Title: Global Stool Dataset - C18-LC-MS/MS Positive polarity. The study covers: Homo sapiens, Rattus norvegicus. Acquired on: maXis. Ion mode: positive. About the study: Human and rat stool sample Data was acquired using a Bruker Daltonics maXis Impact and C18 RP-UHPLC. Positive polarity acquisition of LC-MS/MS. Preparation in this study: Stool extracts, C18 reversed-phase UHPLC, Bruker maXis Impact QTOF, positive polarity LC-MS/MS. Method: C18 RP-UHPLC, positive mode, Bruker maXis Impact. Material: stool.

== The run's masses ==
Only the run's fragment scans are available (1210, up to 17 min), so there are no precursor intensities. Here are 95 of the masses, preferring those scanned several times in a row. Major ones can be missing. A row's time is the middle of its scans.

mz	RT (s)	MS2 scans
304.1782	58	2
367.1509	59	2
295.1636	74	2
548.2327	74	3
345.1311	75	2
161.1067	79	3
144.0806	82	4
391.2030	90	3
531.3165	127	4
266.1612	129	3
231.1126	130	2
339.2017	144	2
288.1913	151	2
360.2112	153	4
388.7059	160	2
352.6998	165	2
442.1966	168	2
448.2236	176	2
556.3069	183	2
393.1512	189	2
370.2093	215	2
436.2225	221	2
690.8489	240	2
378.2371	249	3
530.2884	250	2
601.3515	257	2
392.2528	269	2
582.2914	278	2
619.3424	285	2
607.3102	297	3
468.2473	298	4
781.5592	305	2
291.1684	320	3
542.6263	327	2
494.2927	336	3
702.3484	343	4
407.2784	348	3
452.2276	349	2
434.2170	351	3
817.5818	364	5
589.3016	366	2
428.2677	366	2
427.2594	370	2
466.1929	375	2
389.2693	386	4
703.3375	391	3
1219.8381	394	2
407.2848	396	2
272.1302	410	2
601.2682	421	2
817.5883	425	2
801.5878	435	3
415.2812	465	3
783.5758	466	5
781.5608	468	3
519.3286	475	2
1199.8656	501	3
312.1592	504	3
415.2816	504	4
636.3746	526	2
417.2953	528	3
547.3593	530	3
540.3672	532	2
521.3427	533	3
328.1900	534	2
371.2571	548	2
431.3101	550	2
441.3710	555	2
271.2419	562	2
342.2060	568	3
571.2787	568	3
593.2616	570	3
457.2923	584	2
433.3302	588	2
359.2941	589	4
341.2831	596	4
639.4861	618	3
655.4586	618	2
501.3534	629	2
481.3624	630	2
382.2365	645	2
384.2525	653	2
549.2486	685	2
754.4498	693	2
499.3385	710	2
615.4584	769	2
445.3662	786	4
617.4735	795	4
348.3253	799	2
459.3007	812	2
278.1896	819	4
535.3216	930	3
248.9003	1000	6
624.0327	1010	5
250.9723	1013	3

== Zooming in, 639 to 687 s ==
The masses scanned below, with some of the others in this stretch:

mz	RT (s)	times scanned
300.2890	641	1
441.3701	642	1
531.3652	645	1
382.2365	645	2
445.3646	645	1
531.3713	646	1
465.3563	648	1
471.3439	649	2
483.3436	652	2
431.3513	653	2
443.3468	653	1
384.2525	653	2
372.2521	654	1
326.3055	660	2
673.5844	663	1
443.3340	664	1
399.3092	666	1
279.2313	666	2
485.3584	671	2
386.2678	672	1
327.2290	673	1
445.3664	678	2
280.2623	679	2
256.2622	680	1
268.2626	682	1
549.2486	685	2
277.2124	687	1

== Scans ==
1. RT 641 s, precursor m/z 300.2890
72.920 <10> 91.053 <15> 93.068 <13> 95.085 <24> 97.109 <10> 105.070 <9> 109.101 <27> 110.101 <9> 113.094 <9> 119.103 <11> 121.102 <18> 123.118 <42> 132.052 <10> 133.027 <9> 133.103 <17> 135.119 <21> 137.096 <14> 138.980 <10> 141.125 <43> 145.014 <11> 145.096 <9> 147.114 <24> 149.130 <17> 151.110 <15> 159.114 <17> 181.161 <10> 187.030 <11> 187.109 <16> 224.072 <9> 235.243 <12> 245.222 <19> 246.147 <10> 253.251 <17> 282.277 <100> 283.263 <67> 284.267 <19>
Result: Ion formula C18H38NO2+; adduct and structure open.
Fragment ions: 91.053 = C7H7+; 93.068 = C7H9+; 95.085 = C7H11+; 105.070 = C8H9+; 109.101 = C8H13+; 113.094 = C7H13O+; 121.102 = C9H13+; 123.118 = C9H15+; 137.096 = C9H13O+; 141.125 = C9H17O+; 149.130 = C11H17+; 151.110 = C10H15O+; 235.243 = C17H31+; 253.251 = C17H33O+ (loss of CH5NO); 282.277 = C18H36NO+ (loss of H2O); 283.263 = C18H35O2+ (loss of NH3)

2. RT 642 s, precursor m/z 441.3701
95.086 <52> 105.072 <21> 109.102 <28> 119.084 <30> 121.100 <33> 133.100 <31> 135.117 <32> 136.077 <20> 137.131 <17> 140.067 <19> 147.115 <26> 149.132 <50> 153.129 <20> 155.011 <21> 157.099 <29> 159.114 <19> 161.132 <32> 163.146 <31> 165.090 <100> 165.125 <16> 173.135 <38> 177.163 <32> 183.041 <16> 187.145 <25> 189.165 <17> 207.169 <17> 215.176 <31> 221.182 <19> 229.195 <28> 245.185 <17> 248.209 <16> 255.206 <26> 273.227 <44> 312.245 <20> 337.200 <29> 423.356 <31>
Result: Ion formula C30H49O2+; adduct and structure open.

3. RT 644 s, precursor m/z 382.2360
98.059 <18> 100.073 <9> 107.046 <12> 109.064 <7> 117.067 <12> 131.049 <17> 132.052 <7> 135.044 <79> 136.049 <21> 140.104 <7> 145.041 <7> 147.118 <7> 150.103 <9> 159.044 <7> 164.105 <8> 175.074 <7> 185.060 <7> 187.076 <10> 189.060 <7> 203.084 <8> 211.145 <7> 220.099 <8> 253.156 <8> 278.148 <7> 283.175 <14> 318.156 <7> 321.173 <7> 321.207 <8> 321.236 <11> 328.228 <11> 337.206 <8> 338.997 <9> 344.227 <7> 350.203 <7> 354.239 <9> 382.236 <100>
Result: Ion formula probably C24H32NO3+.
Fragment ions: 98.059 = C5H8NO+; 109.064 = C7H9O+; 131.049 = C9H7O+; 135.044 = C8H7O2+; 159.044 = C10H7O2+; 164.105 = C10H14NO+; 175.074 = C11H11O2+; 185.060 = C12H9O2+; 187.076 = C12H11O2+; 203.084 = C16H11+; 253.156 = C18H21O+; 328.228 = C21H30NO2+ (loss of C3H2O); 354.239 = C23H32NO2+ (loss of CO); 382.236 = precursor

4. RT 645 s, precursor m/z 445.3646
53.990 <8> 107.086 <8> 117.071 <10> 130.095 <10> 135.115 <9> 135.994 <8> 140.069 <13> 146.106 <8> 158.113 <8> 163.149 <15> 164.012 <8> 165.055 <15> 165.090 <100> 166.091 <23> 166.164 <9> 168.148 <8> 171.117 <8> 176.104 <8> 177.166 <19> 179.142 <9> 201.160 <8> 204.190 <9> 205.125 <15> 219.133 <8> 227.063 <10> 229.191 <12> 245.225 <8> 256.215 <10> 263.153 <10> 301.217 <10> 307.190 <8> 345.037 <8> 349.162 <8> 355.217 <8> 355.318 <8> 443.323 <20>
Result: Likely formula C29H48O3 ([M+H]+, ion C29H49O3+). This scan alone may not settle the call.
Fragment ions: 107.086 = C8H11+; 117.071 = C9H9+; 135.115 = C10H15+; 163.149 = C12H19+; 165.055 = C9H9O3+; 165.090 = C10H13O2+; 171.117 = C13H15+; 179.142 = C12H19O+; 245.225 = C18H29+; 301.217 = C20H29O2+; 355.318 = C22H43O3+ (loss of C7H6)

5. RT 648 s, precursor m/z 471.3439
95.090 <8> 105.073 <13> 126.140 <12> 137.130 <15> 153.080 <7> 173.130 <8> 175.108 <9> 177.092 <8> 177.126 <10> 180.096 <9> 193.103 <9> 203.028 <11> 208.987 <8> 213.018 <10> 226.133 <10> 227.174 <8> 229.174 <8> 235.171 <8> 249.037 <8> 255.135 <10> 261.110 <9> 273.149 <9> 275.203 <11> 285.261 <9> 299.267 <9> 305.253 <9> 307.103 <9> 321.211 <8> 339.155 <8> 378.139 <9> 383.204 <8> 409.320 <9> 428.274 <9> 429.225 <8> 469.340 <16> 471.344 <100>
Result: Ion formula probably C30H47O4+. This scan alone may not settle the call.

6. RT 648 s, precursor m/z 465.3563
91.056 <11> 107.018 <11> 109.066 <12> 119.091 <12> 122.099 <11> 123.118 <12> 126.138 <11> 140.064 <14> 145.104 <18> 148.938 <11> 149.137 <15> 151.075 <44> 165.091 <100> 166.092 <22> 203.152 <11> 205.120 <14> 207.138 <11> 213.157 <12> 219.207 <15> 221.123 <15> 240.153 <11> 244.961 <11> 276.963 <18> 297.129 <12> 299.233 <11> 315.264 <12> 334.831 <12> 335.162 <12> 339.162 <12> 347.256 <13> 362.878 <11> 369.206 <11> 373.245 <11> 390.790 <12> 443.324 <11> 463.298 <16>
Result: Low-mass fragments fit 123.118 C9H15+, 109.066 C7H9O+.

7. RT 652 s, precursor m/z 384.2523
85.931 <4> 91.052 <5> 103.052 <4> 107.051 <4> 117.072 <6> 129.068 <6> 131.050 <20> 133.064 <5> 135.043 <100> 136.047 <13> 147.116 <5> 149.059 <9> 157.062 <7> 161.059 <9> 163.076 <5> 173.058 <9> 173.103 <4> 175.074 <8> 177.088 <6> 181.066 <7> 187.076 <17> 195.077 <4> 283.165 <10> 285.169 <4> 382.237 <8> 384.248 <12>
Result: Formula C24H33NO3, ion [M+H]+. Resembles guineensine (CC(C)CNC(=O)C=CC=CCCCCCCC=Cc1ccc2c(c1)OCO2) but not peak for peak; possibly an isomer. The spectrum does not place double bonds or branches.
Fragment ions: 103.052 = C8H7+; 129.068 = C10H9+; 131.050 = C9H7O+; 133.064 = C9H9O+; 135.043 = C8H7O2+; 149.059 = C9H9O2+; 161.059 = C10H9O2+; 163.076 = C10H11O2+; 173.058 = C11H9O2+; 175.074 = C11H11O2+; 187.076 = C12H11O2+; 283.165 = C19H23O2+; 384.248 = precursor

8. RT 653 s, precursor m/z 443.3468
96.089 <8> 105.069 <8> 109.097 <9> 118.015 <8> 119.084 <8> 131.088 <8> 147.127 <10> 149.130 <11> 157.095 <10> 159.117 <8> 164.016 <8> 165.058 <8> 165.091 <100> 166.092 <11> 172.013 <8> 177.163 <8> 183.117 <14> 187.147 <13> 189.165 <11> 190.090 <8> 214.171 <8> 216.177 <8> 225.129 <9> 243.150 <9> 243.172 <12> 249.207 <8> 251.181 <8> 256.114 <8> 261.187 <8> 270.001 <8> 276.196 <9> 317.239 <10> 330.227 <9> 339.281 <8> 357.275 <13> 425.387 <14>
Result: Ion formula probably C29H47O3+. This scan alone may not settle the call.
Fragment ions: 105.069 = C8H9+; 119.084 = C9H11+; 159.117 = C12H15+; 165.091 = C10H13O2+; 177.163 = C13H21+; 183.117 = C14H15+; 187.147 = C14H19+; 189.165 = C14H21+; 243.172 = C17H23O+; 261.187 = C17H25O2+; 357.275 = C24H37O2+ (loss of C5H10O)
Chance of each structure for C29H48O4 [M+H-H2O]+: 13'-carboxy-alpha-tocopherol, Cc1c(C)c2c(c(C)c1O)CCC(C)(CCCC(C)CCCC(C)CCCC(C)C(=O)O)O2: 12%; other: 88%

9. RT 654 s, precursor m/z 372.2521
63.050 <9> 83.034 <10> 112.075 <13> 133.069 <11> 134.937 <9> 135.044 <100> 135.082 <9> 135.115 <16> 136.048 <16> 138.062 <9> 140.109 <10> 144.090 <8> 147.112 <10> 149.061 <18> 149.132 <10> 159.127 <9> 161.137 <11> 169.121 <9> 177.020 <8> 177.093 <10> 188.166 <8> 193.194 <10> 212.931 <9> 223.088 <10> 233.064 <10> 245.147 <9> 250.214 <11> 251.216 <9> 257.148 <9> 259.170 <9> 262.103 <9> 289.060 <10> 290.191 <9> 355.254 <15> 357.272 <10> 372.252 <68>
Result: Ion formula probably C23H34NO3+.
Fragment ions: 112.075 = C6H10NO+; 135.044 = C8H7O2+; 135.115 = C10H15+; 149.061 = C9H9O2+; 149.132 = C11H17+; 169.121 = C10H17O2+; 188.166 = C10H22NO2+; 193.194 = C14H25+; 250.214 = C16H28NO+; 259.170 = C17H23O2+; 290.191 = C21H24N+; 372.252 = precursor

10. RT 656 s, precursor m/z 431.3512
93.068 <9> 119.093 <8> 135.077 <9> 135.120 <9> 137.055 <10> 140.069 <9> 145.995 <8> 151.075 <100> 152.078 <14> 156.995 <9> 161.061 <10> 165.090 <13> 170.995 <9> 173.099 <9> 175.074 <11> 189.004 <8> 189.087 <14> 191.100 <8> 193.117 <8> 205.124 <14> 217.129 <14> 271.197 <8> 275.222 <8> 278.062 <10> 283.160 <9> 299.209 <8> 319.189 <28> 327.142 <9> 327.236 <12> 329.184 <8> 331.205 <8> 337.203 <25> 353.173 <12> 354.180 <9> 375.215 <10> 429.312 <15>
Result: Ion formula probably C28H47O3+. Much of the strong signal is not assigned to this ion.

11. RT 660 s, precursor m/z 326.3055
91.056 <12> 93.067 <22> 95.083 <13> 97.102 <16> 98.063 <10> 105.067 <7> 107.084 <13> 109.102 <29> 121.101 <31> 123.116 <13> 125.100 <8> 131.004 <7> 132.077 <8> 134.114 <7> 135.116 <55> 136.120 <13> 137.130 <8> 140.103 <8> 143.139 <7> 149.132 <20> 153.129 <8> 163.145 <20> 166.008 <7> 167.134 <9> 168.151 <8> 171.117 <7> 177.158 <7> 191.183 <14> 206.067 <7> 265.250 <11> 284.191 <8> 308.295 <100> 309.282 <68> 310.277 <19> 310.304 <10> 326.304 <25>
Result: Ion formula C20H40NO2+; adduct and structure open.
Fragment ions: 97.102 = C7H13+; 107.084 = C8H11+; 109.102 = C8H13+; 121.101 = C9H13+; 123.116 = C9H15+; 135.116 = C10H15+; 149.132 = C11H17+; 153.129 = C10H17O+; 265.250 = C18H33O+ (loss of C2H7NO); 308.295 = C20H38NO+ (loss of H2O); 326.304 = precursor

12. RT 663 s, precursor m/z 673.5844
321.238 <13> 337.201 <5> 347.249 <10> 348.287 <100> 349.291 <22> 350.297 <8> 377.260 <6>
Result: Ion formula C40H78N2NaO4+; adduct and structure open. This scan alone may not settle the call.
Fragment ions: 321.238 = C18H34NaO3+

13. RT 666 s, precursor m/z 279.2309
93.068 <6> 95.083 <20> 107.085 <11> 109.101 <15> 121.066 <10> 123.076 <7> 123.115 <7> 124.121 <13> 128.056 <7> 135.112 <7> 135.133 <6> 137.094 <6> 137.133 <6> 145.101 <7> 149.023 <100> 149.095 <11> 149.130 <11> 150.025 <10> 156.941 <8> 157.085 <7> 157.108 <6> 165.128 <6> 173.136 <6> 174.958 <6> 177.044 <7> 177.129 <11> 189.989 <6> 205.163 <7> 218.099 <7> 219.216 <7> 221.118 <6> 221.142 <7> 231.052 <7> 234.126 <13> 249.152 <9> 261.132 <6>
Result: Ion formula C18H31O2+; adduct and structure open. This scan alone may not settle the call. Much of the strong signal is not assigned to this ion.

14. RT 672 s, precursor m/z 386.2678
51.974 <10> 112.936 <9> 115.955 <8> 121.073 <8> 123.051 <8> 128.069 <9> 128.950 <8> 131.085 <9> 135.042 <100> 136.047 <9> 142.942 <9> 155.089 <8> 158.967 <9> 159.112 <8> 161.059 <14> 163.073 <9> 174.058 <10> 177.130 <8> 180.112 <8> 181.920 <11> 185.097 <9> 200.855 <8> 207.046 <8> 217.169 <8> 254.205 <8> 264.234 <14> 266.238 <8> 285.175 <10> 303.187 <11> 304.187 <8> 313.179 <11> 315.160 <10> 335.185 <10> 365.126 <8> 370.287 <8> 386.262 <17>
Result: Ion formula probably C24H36NO3+.
Fragment ions: 128.069 = C6H10NO2+; 131.085 = C10H11+; 135.042 = C8H7O2+; 161.059 = C10H9O2+; 185.097 = C13H13O+; 304.187 = C18H26NO3+ (loss of C6H10); 313.179 = C20H25O3+ (loss of C4H11N)

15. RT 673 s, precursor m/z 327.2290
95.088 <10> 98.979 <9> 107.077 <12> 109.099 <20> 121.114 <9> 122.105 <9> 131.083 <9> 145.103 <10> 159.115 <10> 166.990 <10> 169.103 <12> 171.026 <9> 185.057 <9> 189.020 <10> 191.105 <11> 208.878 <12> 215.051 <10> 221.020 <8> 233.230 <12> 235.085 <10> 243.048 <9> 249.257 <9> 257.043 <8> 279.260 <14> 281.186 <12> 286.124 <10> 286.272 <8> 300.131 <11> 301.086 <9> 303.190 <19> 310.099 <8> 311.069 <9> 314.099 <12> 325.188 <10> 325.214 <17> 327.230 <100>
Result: Ion formula probably C20H32NaO2+. This scan alone may not settle the call.

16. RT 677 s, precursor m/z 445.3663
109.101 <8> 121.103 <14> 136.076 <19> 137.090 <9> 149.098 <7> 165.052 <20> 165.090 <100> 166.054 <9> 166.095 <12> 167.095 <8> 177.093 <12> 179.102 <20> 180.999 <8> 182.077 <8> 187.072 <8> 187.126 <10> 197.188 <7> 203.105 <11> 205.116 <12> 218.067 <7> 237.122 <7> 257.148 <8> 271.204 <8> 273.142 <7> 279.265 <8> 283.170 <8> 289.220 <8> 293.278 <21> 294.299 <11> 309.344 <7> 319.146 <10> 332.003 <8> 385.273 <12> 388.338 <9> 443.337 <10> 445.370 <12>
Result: Ion formula probably C29H49O3+. Much of the strong signal is not assigned to this ion.

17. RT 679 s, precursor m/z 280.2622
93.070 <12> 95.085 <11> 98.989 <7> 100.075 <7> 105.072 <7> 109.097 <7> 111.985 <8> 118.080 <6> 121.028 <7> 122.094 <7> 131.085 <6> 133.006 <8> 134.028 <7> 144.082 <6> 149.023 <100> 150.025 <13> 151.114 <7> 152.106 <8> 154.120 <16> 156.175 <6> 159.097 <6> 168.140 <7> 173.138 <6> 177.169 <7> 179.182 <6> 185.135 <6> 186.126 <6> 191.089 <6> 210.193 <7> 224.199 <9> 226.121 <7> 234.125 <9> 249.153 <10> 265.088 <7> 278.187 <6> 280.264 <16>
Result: Ion formula probably C18H34NO+. This scan alone may not settle the call. Much of the strong signal is not assigned to this ion.

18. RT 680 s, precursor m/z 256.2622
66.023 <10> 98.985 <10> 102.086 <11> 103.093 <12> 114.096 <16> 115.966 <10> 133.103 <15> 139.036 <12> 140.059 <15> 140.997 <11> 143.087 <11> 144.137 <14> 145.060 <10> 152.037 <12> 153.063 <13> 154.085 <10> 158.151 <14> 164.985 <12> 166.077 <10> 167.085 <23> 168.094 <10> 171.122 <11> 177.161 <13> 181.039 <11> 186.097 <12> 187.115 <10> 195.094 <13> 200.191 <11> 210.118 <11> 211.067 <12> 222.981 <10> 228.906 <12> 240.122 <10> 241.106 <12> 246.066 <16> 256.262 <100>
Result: Ion formula probably C16H34NO+. This scan alone may not settle the call. Much of the strong signal is not assigned to this ion.

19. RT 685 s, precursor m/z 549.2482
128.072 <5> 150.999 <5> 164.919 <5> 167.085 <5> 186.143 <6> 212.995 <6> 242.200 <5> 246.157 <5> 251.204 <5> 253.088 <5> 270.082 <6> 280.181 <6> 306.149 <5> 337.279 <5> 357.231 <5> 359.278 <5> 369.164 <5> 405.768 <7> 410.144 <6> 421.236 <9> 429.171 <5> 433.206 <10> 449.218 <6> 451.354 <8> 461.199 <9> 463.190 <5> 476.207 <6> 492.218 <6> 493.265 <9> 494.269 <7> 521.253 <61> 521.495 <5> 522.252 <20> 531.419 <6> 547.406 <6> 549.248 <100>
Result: Mass differences fit CO to 521.253. Low-mass fragments fit 128.072 C6H10NO2+.

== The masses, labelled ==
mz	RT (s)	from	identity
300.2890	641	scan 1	C18H38NO2+
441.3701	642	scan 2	probably C30H49O2+
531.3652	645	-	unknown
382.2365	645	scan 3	tentatively C24H32NO3+
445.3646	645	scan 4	probably C29H48O3 [M+H]+
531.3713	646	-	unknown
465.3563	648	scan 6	unknown
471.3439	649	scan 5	tentatively C30H47O4+
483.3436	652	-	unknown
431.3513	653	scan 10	tentatively C28H47O3+ (the spectrum may be mixed)
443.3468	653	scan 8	tentatively C29H47O3+
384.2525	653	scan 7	tentatively guineensine or an isomer, C24H33NO3 [M+H]+
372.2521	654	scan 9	tentatively C23H34NO3+
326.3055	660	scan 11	C20H40NO2+
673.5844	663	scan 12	probably C40H78N2NaO4+
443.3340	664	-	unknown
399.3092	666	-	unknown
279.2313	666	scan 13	probably C18H31O2+ (the spectrum may be mixed)
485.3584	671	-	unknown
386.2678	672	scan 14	tentatively C24H36NO3+
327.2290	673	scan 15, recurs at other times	tentatively C20H32NaO2+ (perhaps background, or a peak's tail)
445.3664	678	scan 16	tentatively C29H49O3+ (the spectrum may be mixed)
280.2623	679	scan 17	tentatively C18H34NO+ (the spectrum may be mixed)
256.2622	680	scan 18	tentatively C16H34NO+ (the spectrum may be mixed)
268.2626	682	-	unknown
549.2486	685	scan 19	unknown
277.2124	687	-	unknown